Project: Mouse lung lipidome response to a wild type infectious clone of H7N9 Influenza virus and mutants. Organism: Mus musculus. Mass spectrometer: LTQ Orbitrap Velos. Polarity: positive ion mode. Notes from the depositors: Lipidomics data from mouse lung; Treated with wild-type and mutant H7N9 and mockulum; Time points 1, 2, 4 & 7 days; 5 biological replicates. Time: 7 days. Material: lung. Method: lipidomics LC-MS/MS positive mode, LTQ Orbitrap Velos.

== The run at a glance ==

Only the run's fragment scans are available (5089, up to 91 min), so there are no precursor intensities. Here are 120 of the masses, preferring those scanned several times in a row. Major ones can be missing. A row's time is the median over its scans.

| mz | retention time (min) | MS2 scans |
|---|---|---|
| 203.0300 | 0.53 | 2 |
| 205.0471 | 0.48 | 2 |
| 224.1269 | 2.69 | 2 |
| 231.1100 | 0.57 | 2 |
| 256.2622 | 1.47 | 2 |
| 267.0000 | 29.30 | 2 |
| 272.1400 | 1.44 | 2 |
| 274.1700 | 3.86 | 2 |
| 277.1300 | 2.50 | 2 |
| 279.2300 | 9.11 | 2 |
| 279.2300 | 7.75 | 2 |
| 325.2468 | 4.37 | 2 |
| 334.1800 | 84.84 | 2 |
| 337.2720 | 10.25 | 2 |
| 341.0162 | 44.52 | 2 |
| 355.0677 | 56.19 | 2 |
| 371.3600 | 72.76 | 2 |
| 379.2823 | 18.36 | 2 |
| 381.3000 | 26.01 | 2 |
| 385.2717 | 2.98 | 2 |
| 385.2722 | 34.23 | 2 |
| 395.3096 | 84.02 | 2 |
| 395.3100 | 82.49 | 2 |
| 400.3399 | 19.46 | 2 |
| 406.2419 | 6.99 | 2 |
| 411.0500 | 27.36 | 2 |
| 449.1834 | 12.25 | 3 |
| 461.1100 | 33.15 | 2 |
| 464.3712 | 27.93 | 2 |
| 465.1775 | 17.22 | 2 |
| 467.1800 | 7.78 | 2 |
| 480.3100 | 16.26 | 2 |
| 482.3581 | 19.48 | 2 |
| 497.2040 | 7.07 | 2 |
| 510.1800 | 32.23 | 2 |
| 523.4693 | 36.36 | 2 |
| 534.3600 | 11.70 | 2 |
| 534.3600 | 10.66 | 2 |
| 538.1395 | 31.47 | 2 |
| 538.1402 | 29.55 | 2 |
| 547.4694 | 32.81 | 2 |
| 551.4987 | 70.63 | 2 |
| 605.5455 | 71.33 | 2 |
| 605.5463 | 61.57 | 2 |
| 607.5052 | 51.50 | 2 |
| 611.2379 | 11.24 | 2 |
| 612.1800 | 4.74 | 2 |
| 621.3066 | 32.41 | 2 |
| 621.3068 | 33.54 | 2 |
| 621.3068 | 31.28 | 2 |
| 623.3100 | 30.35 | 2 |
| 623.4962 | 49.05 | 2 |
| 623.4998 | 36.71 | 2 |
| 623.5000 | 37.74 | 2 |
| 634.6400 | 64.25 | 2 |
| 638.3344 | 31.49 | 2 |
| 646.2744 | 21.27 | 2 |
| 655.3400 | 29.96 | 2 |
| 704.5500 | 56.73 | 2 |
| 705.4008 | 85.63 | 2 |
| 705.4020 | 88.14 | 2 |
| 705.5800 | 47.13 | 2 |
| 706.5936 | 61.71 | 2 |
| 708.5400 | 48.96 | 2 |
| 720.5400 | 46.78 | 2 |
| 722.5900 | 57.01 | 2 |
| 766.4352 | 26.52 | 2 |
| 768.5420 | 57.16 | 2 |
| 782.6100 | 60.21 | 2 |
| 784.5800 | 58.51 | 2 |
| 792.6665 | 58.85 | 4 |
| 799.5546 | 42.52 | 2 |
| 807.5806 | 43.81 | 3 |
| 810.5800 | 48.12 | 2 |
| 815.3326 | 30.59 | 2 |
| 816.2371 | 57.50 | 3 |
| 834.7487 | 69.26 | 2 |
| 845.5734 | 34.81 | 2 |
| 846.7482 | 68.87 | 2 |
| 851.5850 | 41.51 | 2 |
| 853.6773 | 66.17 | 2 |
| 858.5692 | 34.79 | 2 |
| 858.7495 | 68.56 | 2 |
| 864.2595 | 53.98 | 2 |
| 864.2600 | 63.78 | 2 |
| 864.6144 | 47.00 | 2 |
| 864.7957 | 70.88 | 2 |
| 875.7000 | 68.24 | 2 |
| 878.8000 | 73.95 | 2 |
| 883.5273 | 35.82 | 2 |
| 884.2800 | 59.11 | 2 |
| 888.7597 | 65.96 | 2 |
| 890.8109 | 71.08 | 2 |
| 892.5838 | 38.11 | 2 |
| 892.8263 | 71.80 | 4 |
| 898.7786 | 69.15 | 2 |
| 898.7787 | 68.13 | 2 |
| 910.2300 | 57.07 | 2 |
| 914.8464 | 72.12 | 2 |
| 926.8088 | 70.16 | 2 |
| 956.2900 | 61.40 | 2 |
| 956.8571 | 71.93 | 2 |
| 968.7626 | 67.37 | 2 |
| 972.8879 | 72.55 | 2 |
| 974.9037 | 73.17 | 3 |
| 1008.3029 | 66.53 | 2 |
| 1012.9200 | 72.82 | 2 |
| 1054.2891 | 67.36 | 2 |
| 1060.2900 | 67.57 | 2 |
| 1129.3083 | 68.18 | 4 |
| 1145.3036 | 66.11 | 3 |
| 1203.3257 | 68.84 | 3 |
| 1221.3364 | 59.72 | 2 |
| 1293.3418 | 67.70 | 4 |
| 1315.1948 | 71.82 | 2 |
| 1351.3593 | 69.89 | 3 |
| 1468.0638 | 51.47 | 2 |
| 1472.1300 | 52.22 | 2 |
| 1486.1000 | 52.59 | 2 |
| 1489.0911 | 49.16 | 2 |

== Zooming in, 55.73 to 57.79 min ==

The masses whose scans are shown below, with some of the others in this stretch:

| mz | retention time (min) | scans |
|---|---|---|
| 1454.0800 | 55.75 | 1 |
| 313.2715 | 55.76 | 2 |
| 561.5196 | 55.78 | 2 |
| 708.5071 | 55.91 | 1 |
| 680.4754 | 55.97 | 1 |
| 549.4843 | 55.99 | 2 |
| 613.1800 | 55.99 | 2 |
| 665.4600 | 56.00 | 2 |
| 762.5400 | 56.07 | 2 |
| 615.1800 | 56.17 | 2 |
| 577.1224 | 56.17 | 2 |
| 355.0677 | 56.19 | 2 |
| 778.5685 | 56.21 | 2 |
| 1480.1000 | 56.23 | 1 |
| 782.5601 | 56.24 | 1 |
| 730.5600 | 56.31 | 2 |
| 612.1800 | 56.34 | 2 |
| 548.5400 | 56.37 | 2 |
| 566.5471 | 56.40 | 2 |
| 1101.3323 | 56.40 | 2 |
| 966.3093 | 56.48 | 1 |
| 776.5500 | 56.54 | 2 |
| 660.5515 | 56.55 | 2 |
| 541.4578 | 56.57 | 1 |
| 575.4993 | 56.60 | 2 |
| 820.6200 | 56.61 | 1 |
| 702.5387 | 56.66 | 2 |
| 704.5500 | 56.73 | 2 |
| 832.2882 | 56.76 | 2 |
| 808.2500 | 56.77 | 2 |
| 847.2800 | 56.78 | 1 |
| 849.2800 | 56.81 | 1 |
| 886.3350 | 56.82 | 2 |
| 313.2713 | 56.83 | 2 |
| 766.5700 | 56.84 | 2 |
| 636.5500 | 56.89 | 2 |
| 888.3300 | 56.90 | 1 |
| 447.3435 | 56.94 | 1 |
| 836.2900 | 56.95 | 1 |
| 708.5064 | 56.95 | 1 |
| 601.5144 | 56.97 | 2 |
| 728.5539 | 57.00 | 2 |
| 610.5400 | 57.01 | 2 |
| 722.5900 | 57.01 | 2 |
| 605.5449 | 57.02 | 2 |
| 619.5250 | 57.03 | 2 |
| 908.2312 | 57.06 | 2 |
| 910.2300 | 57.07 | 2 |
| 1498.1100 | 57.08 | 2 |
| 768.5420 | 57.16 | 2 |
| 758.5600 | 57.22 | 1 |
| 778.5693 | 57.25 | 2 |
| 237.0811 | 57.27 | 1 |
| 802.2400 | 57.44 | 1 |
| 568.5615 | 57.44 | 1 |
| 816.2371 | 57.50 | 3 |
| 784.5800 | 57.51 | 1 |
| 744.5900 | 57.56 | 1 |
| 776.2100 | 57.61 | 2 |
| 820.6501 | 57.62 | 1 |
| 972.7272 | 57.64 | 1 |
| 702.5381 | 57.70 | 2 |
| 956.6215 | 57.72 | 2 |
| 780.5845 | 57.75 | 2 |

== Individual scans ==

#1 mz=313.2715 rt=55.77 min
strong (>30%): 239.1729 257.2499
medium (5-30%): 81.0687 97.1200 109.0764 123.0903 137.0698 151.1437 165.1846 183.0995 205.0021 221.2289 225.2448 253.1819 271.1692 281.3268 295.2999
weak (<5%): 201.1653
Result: Best ion formula, uncertain: C19H37O3+. Much of the strong signal is not assigned to this ion.

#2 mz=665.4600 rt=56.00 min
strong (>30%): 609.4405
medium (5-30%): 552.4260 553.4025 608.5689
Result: Tentatively Tris(2,4-di-tert-butylphenyl)phosphate, CC(C)(C)c1ccc(OP(=O)(Oc2ccc(C(C)(C)C)cc2C(C)(C)C)Oc2ccc(C(C)(C)C)cc2C(C)(C)C)c(C(C)(C)C)c1 (C42H63O4P, [M+H]+). The selected precursor is its M+2 isotope peak.

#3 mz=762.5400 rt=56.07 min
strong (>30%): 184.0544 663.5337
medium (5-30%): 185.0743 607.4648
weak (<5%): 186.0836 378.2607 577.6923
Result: Best ion formula, uncertain: C44H77NO7P+. Likely class: Glycerophospholipids. This scan alone may not settle the call.
Peaks:
- 607.4648 C33H68O7P+
- 663.5337 C44H71O4+

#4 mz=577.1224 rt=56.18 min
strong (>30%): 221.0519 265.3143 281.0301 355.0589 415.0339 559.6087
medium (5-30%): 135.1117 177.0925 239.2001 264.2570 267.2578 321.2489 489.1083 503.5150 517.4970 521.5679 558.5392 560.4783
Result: Likely siloxane background ion. This scan alone may not settle the call.

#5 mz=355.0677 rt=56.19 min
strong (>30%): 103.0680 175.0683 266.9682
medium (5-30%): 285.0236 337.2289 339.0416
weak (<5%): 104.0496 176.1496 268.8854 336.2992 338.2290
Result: Likely siloxane background ion. This scan alone may not settle the call.

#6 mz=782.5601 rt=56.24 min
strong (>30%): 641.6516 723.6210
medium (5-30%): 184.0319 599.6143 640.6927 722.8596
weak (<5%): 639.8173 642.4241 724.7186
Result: The ion is C42H82NNaO8P+. This scan alone may not settle the call. Much of the strong signal is not assigned to this ion.

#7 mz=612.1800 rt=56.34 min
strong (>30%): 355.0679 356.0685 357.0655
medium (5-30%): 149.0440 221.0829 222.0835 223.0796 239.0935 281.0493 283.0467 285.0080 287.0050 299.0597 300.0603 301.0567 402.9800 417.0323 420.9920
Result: Likely siloxane background ion. This scan alone may not settle the call.

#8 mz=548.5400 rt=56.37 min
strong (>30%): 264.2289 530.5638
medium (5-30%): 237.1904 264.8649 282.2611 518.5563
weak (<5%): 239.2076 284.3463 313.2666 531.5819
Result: The ion is C36H70NO2+. This scan alone may not settle the call. Much of the strong signal is not assigned to this ion.

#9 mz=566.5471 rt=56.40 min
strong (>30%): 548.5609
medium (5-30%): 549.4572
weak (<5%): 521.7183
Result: Best ion formula, uncertain: C36H72NO3+. Much of the strong signal is not assigned to this ion.

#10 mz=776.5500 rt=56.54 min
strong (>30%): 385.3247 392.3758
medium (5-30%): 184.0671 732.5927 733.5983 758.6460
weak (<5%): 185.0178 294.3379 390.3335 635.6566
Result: The ion is C45H79NO7P+. This scan alone may not settle the call. Much of the strong signal is not assigned to this ion.

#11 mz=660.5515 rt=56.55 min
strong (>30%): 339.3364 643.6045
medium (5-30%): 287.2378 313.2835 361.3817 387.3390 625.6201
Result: The ion is C41H74NO5+. This scan alone may not settle the call. Much of the strong signal is not assigned to this ion.

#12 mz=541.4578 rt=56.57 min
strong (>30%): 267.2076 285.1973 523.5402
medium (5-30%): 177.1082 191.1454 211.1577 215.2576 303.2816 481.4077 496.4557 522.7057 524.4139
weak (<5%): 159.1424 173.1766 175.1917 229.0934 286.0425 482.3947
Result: The ion is C36H61O3+. This scan alone may not settle the call. Much of the strong signal is not assigned to this ion.

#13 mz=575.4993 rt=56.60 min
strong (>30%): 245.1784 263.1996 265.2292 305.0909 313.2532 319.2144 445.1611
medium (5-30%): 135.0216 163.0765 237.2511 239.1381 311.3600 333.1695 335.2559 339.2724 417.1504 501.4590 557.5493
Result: The ion is C37H67O4+. This scan alone may not settle the call. Much of the strong signal is not assigned to this ion.

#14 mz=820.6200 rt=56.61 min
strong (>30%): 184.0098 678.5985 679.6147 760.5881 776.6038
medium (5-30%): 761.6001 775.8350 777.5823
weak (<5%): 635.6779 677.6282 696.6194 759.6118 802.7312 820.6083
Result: Best ion formula, uncertain: C48H87NO7P+. This scan alone may not settle the call.

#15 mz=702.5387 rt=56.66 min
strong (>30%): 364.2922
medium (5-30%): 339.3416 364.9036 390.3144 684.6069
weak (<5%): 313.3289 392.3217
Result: The ion is C39H77NO7P+. This scan alone may not settle the call.

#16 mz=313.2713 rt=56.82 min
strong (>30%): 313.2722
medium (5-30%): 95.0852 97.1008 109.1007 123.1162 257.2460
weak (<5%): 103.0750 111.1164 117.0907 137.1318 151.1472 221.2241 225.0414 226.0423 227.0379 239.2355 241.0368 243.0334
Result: Probably MG 16:0, C19H38O4, as [M+H-H2O]+.
Peaks:
- 95.0852 C7H11+
- 97.1008 C7H13+
- 103.0750 C5H11O2+
- 109.1007 C8H13+
- 111.1164 C8H15+
- 117.0907 C6H13O2+
- 123.1162 C9H15+
- 137.1318 C10H17+
- 151.1472 C11H19+
- 239.2355 C16H31O+ (C3H6O2 lost)
- 257.2460 C16H33O2+ (C3H4O lost)
- 313.2722 C19H37O3+ precursor

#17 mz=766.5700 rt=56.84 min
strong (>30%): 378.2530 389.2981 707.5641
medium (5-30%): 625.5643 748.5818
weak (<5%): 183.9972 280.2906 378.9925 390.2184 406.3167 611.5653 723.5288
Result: Best ion formula, uncertain: C44H81NO7P+. Likely class: Glycerophospholipids.
Peaks:
- 625.5643 C39H78O3P+
- 723.5288 C42H76O7P+ (C2H5N lost)

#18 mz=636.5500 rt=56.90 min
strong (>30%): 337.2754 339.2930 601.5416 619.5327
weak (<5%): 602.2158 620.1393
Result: Best ion formula, uncertain: C39H74NO5+.

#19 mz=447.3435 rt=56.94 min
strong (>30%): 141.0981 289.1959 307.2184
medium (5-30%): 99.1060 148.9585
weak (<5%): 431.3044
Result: Best ion formula, uncertain: C28H47O4+. This scan alone may not settle the call. Much of the strong signal is not assigned to this ion.

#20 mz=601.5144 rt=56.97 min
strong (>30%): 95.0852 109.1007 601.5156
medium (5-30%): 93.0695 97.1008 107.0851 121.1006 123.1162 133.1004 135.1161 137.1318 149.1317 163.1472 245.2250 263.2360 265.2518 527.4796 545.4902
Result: Best ion formula, uncertain: C39H69O4+.
Peaks:
- 93.0695 C7H9+
- 95.0852 C7H11+
- 97.1008 C7H13+
- 107.0851 C8H11+
- 109.1007 C8H13+
- 121.1006 C9H13+
- 123.1162 C9H15+
- 133.1004 C10H13+
- 135.1161 C10H15+
- 137.1318 C10H17+
- 149.1317 C11H17+
- 163.1472 C12H19+
- 245.2250 C18H29+
- 263.2360 C18H31O+
- 265.2518 C18H33O+
- 527.4796 C36H63O2+ (C3H6O2 lost)
- 545.4902 C36H65O3+ (C3H4O lost)
- 601.5156 C39H69O4+ precursor

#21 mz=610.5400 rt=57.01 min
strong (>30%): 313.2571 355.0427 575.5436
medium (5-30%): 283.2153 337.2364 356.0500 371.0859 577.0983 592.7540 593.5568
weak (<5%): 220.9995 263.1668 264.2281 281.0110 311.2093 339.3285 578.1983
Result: Best ion formula, uncertain: C37H72NO5+. This scan alone may not settle the call. Much of the strong signal is not assigned to this ion.

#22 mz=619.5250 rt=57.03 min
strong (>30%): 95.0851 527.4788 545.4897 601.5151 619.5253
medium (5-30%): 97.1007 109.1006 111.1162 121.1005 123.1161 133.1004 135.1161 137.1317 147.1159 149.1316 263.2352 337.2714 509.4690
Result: C39H71O5+; most likely C39H70O5 as [M+H]+. No structure assigned.
Peaks:
- 95.0851 C7H11+
- 97.1007 C7H13+
- 109.1006 C8H13+
- 111.1162 C8H15+
- 121.1005 C9H13+
- 123.1161 C9H15+
- 133.1004 C10H13+
- 135.1161 C10H15+
- 137.1317 C10H17+
- 147.1159 C11H15+
- 149.1316 C11H17+
- 263.2352 C18H31O+
- 337.2714 C21H37O3+
- 509.4690 C36H61O+
- 527.4788 C36H63O2+ (C3H8O3 lost)
- 545.4897 C36H65O3+ (C3H6O2 lost)
- 601.5151 C39H69O4+ (H2O lost)
- 619.5253 C39H71O5+ precursor

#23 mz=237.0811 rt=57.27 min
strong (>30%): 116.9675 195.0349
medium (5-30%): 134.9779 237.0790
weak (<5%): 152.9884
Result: Likely inorganic or metal-containing ion.

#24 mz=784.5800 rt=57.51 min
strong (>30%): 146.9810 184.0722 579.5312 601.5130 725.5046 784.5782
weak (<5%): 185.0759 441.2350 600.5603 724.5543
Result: Best ion formula, uncertain: C42H84NNaO8P+. Likely class: Glycerophospholipids.
Peaks:
- 146.9810 C2H5NaO4P+
- 441.2350 C21H39NaO6P+
- 601.5130 C37H70NaO4+
- 725.5046 C39H75NaO8P+ (C3H9N lost)
- 784.5782 C42H84NNaO8P+ precursor

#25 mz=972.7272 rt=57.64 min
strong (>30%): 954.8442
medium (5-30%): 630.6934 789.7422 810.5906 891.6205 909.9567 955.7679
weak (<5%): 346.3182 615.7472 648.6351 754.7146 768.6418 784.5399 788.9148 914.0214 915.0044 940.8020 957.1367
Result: Best ion formula, uncertain: C54H102NO13+. This scan alone may not settle the call.

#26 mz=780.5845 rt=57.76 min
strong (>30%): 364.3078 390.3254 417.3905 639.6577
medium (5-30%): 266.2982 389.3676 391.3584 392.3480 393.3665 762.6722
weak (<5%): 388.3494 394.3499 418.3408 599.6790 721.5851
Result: Probably PE 40:3, C45H84NO8P, as [M+H-H2O]+.
Peaks:
- 417.3905 C25H53O4+
- 721.5851 C44H82O5P+ (CHNO2 lost)

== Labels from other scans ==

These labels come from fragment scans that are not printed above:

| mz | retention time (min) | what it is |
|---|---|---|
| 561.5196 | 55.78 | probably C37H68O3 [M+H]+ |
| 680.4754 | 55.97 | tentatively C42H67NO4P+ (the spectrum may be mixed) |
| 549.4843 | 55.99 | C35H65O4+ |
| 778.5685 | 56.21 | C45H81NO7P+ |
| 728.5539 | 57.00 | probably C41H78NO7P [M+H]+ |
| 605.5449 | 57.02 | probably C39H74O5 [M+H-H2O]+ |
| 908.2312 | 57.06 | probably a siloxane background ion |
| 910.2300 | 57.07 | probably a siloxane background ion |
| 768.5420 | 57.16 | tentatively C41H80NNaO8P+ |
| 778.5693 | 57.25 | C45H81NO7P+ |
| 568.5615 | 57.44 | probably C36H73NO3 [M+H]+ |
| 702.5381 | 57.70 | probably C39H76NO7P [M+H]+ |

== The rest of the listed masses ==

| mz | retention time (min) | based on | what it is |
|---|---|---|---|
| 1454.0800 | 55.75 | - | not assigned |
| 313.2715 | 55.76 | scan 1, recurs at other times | tentatively C19H37O3+ (the spectrum may be mixed) (perhaps background, or a peak's tail) |
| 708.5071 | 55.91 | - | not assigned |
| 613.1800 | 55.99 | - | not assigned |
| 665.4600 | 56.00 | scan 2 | perhaps an isotope peak of C42H64O4P+ |
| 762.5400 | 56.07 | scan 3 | tentatively C44H77NO7P+ |
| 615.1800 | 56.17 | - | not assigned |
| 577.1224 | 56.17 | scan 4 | probably a siloxane background ion |
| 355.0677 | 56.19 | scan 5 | probably a siloxane background ion |
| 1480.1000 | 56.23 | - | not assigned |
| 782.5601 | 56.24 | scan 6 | probably C42H82NNaO8P+ (the spectrum may be mixed) |
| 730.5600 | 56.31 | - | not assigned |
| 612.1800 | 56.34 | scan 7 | probably a siloxane background ion |
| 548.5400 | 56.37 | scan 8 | probably C36H70NO2+ (the spectrum may be mixed) |
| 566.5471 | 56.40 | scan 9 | tentatively C36H72NO3+ (the spectrum may be mixed) |
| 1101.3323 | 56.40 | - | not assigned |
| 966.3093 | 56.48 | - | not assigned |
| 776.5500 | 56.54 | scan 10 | probably C45H79NO7P+ (the spectrum may be mixed) |
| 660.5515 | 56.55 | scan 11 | probably C41H74NO5+ (the spectrum may be mixed) |
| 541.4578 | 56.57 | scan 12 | probably C36H61O3+ (the spectrum may be mixed) |
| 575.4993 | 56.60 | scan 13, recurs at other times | probably C37H67O4+ (the spectrum may be mixed) (perhaps background, or a peak's tail) |
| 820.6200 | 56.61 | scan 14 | tentatively C48H87NO7P+ |
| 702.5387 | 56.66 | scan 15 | probably C39H77NO7P+ |
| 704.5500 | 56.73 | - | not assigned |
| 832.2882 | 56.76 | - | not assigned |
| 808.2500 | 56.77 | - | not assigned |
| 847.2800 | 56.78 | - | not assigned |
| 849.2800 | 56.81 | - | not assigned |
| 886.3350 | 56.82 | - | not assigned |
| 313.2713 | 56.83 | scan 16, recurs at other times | likely MG 16:0, C19H38O4 [M+H-H2O]+ (perhaps background, or a peak's tail) |
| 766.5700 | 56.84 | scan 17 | tentatively C44H81NO7P+ |
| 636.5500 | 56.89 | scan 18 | tentatively C39H74NO5+ |
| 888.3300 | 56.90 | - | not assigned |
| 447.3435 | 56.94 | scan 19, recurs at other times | tentatively C28H47O4+ (the spectrum may be mixed) (perhaps background, or a peak's tail) |
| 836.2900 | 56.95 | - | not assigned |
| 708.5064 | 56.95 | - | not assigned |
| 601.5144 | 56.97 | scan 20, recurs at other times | tentatively C39H69O4+ (perhaps background, or a peak's tail) |
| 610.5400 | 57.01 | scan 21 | tentatively C37H72NO5+ (the spectrum may be mixed) |
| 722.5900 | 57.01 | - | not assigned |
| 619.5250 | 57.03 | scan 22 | probably C39H70O5 [M+H]+ |
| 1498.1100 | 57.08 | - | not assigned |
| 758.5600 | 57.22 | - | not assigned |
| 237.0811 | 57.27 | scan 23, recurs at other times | probably an inorganic or metal-containing ion (perhaps background, or a peak's tail) |
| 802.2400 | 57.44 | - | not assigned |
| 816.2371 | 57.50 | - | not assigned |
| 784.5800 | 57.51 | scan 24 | tentatively C42H84NNaO8P+ |
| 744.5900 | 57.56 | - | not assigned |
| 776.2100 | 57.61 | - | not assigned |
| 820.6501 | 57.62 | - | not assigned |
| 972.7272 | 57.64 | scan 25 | tentatively C54H102NO13+ |
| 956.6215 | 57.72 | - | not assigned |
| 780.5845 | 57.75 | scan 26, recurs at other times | likely PE 40:3, C45H84NO8P [M+H-H2O]+ (perhaps background, or a peak's tail) |